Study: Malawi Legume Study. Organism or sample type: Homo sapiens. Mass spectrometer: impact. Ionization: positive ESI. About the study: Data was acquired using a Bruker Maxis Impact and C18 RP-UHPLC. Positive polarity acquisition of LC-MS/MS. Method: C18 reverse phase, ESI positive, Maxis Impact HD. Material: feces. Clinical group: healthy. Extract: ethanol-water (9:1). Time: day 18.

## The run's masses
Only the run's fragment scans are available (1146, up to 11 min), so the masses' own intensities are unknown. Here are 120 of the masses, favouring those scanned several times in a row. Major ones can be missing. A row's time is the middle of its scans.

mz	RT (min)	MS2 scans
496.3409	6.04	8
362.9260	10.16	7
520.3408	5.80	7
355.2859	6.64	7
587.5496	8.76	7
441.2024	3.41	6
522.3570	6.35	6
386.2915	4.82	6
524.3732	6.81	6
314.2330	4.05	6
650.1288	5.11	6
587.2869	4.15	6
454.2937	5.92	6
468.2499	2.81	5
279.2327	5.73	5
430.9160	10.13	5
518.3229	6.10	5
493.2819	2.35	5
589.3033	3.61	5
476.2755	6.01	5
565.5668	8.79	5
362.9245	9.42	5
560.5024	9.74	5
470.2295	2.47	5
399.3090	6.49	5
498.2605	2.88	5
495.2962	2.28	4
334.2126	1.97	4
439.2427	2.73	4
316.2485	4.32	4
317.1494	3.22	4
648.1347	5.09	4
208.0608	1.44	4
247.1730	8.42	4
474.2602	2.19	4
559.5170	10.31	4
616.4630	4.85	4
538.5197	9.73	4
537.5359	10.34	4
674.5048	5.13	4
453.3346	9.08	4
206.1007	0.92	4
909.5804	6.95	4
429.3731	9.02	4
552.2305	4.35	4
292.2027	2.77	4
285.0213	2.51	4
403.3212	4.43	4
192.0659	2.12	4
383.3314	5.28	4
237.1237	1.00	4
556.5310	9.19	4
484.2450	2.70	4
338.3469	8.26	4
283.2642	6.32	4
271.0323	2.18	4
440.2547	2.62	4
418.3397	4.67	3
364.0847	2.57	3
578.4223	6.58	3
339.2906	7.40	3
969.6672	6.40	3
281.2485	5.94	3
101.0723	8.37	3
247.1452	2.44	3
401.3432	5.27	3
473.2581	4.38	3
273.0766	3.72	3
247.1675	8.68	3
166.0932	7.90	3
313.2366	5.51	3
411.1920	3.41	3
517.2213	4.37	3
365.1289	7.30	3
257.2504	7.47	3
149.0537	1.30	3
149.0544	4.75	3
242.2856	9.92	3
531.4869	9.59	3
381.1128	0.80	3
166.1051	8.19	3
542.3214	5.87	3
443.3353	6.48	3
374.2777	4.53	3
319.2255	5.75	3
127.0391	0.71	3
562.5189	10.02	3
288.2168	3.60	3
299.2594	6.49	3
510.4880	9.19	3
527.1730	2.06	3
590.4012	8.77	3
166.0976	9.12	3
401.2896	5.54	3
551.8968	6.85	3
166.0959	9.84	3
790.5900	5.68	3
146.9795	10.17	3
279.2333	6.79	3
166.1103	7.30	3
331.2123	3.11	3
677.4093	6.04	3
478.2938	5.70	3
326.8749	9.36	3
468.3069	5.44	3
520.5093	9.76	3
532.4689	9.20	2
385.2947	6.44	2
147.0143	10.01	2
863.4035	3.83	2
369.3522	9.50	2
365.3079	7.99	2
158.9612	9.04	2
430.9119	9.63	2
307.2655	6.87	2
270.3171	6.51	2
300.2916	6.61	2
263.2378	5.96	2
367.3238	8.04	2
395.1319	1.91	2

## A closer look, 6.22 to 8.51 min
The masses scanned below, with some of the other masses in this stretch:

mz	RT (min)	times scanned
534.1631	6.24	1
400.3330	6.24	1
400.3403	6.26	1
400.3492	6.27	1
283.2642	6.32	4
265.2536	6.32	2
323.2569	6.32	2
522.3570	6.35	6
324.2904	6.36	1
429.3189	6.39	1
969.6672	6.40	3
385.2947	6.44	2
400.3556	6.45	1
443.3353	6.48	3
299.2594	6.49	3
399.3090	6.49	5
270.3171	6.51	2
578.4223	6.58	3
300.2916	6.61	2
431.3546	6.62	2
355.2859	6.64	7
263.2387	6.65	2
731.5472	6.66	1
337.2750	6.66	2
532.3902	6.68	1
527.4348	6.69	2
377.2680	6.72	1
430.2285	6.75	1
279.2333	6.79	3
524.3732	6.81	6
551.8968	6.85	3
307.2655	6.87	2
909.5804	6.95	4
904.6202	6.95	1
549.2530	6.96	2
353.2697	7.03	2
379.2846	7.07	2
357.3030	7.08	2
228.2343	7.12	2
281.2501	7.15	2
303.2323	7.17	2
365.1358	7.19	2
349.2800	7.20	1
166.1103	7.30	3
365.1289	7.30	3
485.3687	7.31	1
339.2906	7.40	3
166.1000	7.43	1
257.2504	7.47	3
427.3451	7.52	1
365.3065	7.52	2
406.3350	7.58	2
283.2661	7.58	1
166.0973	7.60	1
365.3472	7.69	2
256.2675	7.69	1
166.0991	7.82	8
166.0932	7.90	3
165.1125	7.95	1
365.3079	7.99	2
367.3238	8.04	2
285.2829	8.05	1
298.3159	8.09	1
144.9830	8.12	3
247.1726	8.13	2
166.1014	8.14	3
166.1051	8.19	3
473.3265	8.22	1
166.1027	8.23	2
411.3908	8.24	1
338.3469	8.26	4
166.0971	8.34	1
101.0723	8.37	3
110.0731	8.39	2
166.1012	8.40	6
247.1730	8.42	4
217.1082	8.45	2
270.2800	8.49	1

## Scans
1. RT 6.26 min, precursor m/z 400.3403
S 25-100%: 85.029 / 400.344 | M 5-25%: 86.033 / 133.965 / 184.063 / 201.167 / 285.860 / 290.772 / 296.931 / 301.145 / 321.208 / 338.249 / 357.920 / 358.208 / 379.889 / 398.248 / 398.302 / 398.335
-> Level 3: CAR 16:0 | C23H45NO4 | [M+H]+. The spectrum gives chain length, not branching or attachment site.
Peak assignments: 400.344: precursor; 85.029: C4H5O2+

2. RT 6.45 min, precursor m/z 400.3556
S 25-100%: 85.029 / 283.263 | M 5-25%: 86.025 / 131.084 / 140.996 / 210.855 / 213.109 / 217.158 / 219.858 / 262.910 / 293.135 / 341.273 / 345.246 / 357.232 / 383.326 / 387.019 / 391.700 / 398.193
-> By mass alone: 86.025 C3H4NO2+, 85.029 C4H5O2+. Formula candidates: C22H46N3O3+, score 0.10.

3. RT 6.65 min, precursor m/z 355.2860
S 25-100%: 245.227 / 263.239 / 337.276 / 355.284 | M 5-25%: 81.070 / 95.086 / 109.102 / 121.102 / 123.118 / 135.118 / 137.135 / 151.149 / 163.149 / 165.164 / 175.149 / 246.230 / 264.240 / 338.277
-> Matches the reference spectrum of MG 18:2: C21H38O4, ion [M+H]+. (monoacylglycerol).
Peak assignments: 355.284: precursor; 337.276: C21H37O3+; 263.239: C18H31O+; 245.227: C18H29+; 175.149: C13H19+; 165.164: C12H21+; 163.149: C12H19+; 151.149: C11H19+; 135.118: C10H15+; 123.118: C9H15+; 121.102: C9H13+; 109.102: C8H13+; 95.086: C7H11+; 81.070: C6H9+

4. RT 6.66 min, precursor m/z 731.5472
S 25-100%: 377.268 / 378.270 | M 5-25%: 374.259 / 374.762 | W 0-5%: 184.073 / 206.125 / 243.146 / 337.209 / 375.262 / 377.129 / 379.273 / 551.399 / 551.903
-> Appears at about the same time as scan 3, and together they fit one molecule, C21H38O4, as [M+H]+ there and [2M+Na]+ here. That would make the ion C42H76NaO8+.

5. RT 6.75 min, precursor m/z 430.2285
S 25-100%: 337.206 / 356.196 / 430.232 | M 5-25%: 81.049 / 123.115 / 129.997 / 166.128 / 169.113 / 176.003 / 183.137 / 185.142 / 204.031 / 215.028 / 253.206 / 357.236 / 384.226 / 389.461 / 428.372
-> Unknown.

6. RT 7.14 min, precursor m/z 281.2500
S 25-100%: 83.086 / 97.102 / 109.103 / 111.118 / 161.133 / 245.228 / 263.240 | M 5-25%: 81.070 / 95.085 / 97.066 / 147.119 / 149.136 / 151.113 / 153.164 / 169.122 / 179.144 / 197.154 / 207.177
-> A weak lead: FA 18:2, C18H32O2, [M+H]+. (p = 0.54).
Peak assignments: 245.228: C18H29+; 197.154: C12H21O2+; 179.144: C12H19O+; 169.122: C10H17O2+; 153.164: C11H21+; 151.113: C10H15O+; 111.118: C8H15+; 97.102: C7H13+; 95.085: C7H11+; 83.086: C6H11+; 81.070: C6H9+

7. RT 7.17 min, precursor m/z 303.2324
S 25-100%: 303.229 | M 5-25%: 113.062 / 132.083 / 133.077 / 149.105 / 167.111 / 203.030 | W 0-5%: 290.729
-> Comes out with scan 6, and the two masses fit one molecule, C18H32O2, as [M+H]+ there and [M+Na]+ here. Going by this scan only: Best ion formula, uncertain: C20H31O2+. A better scan would help confirm this.

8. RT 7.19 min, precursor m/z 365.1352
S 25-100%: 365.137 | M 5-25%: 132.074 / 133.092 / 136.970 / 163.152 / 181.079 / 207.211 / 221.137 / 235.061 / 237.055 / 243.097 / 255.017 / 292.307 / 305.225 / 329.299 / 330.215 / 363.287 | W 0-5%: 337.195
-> Best ion formula, uncertain: C20H22NaO5+. This ion alone may not settle the call.

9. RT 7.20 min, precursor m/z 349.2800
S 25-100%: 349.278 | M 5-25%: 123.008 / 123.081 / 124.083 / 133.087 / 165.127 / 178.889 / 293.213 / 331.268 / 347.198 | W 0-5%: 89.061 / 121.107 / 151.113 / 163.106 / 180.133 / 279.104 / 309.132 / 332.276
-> Mass differences fit H2O to 331.268. By mass alone: 123.081 C8H11O+, 89.061 C4H9O2+. Commonly read as 89.061 (polyethylene glycol unit), though other structures fit.

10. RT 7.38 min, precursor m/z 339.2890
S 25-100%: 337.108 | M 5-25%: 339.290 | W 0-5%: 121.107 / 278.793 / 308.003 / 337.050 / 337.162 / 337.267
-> Best ion formula, uncertain: C21H39O3+. A better scan would help confirm this. Much of the strong signal is not assigned to this ion.

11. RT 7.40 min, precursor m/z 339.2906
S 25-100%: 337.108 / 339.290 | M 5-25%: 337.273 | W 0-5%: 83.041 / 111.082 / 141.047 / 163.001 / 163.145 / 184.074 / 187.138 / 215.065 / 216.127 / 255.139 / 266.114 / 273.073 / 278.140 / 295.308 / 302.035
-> Best ion formula, uncertain: C21H39O3+. A better scan would help confirm this.

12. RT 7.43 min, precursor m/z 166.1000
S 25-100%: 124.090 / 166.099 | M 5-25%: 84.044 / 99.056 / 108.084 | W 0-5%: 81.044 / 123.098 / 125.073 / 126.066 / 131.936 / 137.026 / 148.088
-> Mass differences fit C2H2O to 124.090. By mass alone: 99.056 C4H7N2O+.

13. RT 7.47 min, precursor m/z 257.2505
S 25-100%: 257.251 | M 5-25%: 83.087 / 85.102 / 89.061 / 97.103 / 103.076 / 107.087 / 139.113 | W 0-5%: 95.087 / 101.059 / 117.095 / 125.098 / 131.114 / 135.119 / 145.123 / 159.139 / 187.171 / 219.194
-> By mass alone: 159.139 C9H19O2+, 145.123 C8H17O2+, 89.061 C4H9O2+, 85.102 C6H13+. Commonly read as 89.061 (polyethylene glycol unit), though other structures fit.

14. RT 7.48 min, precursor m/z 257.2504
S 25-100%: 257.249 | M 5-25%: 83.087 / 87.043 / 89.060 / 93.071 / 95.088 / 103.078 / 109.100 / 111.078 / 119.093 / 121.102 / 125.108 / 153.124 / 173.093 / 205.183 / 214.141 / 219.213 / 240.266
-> No confident match or formula.

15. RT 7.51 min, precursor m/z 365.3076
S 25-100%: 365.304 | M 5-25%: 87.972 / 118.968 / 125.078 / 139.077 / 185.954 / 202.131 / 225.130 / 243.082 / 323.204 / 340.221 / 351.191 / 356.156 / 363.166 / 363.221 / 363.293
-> Best ion formula, uncertain: C23H41O3+. A better scan would help confirm this.

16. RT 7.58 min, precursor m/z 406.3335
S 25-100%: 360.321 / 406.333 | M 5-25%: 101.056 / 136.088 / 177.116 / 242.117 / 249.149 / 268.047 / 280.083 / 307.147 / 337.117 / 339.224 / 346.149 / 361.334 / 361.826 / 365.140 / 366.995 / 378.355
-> Ion formula C25H44NO3+; adduct and structure open. A better scan would help confirm this.

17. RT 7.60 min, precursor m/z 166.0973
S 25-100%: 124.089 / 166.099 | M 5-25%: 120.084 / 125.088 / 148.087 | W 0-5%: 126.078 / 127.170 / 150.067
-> Formula candidates: C8H12N3O+, score 0.85. If right, neutral C8H11N3O, [M+H]+. Assuming C8H12N3O+: assigned product ions: 150.067 C7H8N3O+, 148.087 C8H10N3+.

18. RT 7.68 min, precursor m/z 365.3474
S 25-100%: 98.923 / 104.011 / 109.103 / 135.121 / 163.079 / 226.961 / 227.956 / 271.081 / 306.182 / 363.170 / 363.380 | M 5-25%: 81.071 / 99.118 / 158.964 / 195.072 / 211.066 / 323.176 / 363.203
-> By mass alone: 99.118 C7H15+, 81.071 C6H9+.

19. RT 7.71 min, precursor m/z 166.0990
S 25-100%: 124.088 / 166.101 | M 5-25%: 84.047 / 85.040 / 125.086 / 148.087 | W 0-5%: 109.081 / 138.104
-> Mass differences fit C2H2O to 124.088. Formula candidates: C8H12N3O+, score 0.51. If right, neutral C8H11N3O, [M+H]+. Assuming C8H12N3O+: peaks explained: 148.087 C8H10N3+, 138.104 C7H12N3+, 124.088 C6H10N3+, 85.040 C3H5N2O+.

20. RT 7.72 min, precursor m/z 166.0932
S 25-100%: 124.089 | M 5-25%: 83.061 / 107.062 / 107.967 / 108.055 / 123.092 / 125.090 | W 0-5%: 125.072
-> Unassigned.

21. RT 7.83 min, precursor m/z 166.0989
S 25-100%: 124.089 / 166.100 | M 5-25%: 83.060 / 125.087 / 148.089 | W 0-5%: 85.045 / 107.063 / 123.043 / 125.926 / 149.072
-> Mass differences fit C2H2O to 124.089. Formula candidates: C8H12N3O+, score 0.59. If right, neutral C8H11N3O, [M+H]+.

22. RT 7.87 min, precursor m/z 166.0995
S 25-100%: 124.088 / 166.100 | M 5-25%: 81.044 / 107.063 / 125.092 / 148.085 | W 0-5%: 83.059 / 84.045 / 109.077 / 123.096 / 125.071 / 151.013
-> Mass differences fit C2H2O to 124.088. By mass alone: 84.045 C4H6NO+.

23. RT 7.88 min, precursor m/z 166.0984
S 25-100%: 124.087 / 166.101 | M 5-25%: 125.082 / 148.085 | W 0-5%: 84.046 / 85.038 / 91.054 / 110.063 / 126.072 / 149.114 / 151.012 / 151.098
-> Mass differences fit C2H2O to 124.087. Formula candidates: C8H12N3O+, score 0.50.

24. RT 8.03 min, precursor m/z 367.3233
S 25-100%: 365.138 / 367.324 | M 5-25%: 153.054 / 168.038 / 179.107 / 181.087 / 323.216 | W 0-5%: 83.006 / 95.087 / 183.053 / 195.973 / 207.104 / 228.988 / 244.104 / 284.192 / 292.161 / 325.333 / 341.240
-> Best ion formula, uncertain: C23H43O3+. A better scan would help confirm this.

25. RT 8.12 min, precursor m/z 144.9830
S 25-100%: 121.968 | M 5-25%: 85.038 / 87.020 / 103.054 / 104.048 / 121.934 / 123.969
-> Best ion formula, uncertain: C2H7ClO3P+. A better scan would help confirm this. Much of the strong signal is not assigned to this ion.

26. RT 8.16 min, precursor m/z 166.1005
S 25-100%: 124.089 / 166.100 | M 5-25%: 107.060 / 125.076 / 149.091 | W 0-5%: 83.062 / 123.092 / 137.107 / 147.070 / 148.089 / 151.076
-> Mass differences fit C2H2O to 124.089.

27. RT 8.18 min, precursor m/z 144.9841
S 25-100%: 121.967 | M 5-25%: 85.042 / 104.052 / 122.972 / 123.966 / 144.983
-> Best ion formula, uncertain: C5H2N2NaS+. A better scan would help confirm this. Much of the strong signal is not assigned to this ion.

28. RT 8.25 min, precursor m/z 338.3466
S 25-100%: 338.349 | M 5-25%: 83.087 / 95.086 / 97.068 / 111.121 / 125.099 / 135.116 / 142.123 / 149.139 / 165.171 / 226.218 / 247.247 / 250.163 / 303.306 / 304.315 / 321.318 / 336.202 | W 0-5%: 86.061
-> Mass differences fit NH3 to 321.318. By mass alone: 95.086 C7H11+, 86.061 C4H8NO+.

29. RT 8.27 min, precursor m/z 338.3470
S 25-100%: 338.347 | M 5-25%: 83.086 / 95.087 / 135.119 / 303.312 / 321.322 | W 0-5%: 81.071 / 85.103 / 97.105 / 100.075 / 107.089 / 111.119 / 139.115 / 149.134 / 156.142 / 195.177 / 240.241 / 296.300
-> Mass differences fit NH3 to 321.322, H2O + NH3 to 303.312, C3H6 to 296.300. By mass alone: 95.087 C7H11+, 83.086 C6H11+, 81.071 C6H9+.

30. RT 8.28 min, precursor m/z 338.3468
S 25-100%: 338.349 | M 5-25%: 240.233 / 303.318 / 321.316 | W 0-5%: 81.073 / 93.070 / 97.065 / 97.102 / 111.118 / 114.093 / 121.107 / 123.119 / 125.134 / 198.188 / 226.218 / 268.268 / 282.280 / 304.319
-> By mass alone: 125.134 C9H17+, 111.118 C8H15+, 97.102 C7H13+, 93.070 C7H9+.

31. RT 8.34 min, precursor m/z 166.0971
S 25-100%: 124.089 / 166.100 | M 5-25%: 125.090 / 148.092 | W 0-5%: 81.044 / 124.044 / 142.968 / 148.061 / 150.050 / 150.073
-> Formula candidates: C8H12N3O+, score 0.15.

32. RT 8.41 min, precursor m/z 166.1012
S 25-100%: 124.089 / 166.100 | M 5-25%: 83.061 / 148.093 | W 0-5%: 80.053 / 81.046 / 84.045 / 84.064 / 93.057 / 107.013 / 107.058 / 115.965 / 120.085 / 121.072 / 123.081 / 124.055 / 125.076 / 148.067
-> Mass differences fit C2H2O to 124.089.

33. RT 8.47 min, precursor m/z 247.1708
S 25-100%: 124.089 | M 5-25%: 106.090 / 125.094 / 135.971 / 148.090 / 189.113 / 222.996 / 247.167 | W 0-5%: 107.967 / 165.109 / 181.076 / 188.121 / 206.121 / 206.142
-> Best ion formula, uncertain: C16H23O2+. A better scan would help confirm this. (p = 0.86)

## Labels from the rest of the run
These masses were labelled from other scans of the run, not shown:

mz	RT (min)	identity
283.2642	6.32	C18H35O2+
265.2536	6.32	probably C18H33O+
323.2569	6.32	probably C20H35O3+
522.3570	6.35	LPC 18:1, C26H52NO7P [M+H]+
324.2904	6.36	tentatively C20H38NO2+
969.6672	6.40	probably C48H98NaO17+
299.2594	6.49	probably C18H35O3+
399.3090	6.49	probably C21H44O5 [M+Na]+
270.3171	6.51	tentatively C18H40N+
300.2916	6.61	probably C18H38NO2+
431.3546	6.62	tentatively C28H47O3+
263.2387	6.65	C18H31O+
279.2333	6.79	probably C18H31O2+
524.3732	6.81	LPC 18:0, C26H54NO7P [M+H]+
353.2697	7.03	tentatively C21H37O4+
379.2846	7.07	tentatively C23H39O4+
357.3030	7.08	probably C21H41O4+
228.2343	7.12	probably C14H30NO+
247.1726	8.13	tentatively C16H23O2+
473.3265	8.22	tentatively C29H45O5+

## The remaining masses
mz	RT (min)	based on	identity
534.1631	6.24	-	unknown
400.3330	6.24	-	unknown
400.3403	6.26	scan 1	CAR 16:0, C23H45NO4 [M+H]+
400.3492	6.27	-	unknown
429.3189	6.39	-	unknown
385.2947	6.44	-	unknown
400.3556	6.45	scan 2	unknown
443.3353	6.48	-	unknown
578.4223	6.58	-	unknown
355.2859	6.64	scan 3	putatively MG 18:2, C21H38O4 [M+H]+
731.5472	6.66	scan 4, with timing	probably [2M+Na]+ of the molecule that gives 355.2859 (putatively MG 18:2)
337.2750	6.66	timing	probably [M+H-H2O]+ of the molecule that gives 355.2859 (putatively MG 18:2)
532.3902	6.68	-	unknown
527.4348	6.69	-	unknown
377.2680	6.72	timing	probably [M+Na]+ of the molecule that gives 355.2859 (putatively MG 18:2)
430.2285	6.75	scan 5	unknown
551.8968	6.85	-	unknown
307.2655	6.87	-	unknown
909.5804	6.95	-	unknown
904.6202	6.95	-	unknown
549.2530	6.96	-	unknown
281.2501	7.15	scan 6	tentatively FA 18:2, C18H32O2 [M+H]+
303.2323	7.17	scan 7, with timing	tentatively C20H31O2+, though it may just be [M+Na]+ of the molecule that gives 281.2501 (tentatively FA 18:2)
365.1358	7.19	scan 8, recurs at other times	tentatively C20H22NaO5+ (perhaps background, or a peak's tail)
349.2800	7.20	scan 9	unknown
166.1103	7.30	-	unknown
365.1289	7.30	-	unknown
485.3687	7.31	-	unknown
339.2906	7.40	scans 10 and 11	tentatively C21H39O3+ (the spectrum may be mixed)
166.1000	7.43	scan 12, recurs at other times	unknown (perhaps background, or a peak's tail)
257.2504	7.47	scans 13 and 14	unknown
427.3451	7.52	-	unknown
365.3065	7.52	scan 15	tentatively C23H41O3+
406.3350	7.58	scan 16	probably C25H44NO3+
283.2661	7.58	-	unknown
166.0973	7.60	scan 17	unknown
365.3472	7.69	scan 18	unknown
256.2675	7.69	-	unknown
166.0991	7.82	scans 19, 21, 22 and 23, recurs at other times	unknown (perhaps background, or a peak's tail)
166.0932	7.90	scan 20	unknown
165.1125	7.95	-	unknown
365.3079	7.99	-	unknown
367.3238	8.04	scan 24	tentatively C23H43O3+
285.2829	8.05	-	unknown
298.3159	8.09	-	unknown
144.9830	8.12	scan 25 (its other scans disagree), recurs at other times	tentatively C2H7ClO3P+ (the spectrum may be mixed) (perhaps background, or a peak's tail)
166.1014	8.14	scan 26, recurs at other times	unknown (perhaps background, or a peak's tail)
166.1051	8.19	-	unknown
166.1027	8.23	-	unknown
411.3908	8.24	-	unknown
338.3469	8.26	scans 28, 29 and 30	unknown
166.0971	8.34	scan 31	unknown
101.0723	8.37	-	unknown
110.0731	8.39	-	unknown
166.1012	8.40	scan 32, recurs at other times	unknown (perhaps background, or a peak's tail)
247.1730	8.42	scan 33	tentatively C16H23O2+
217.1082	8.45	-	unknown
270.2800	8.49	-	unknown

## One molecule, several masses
- At 6.64 min, 4 masses probably come from one molecule, putatively MG 18:2 (C21H38O4): 355.2859 [M+H]+, 377.2680 [M+Na]+, 337.2750 [M+H-H2O]+ and 731.5472 [2M+Na]+.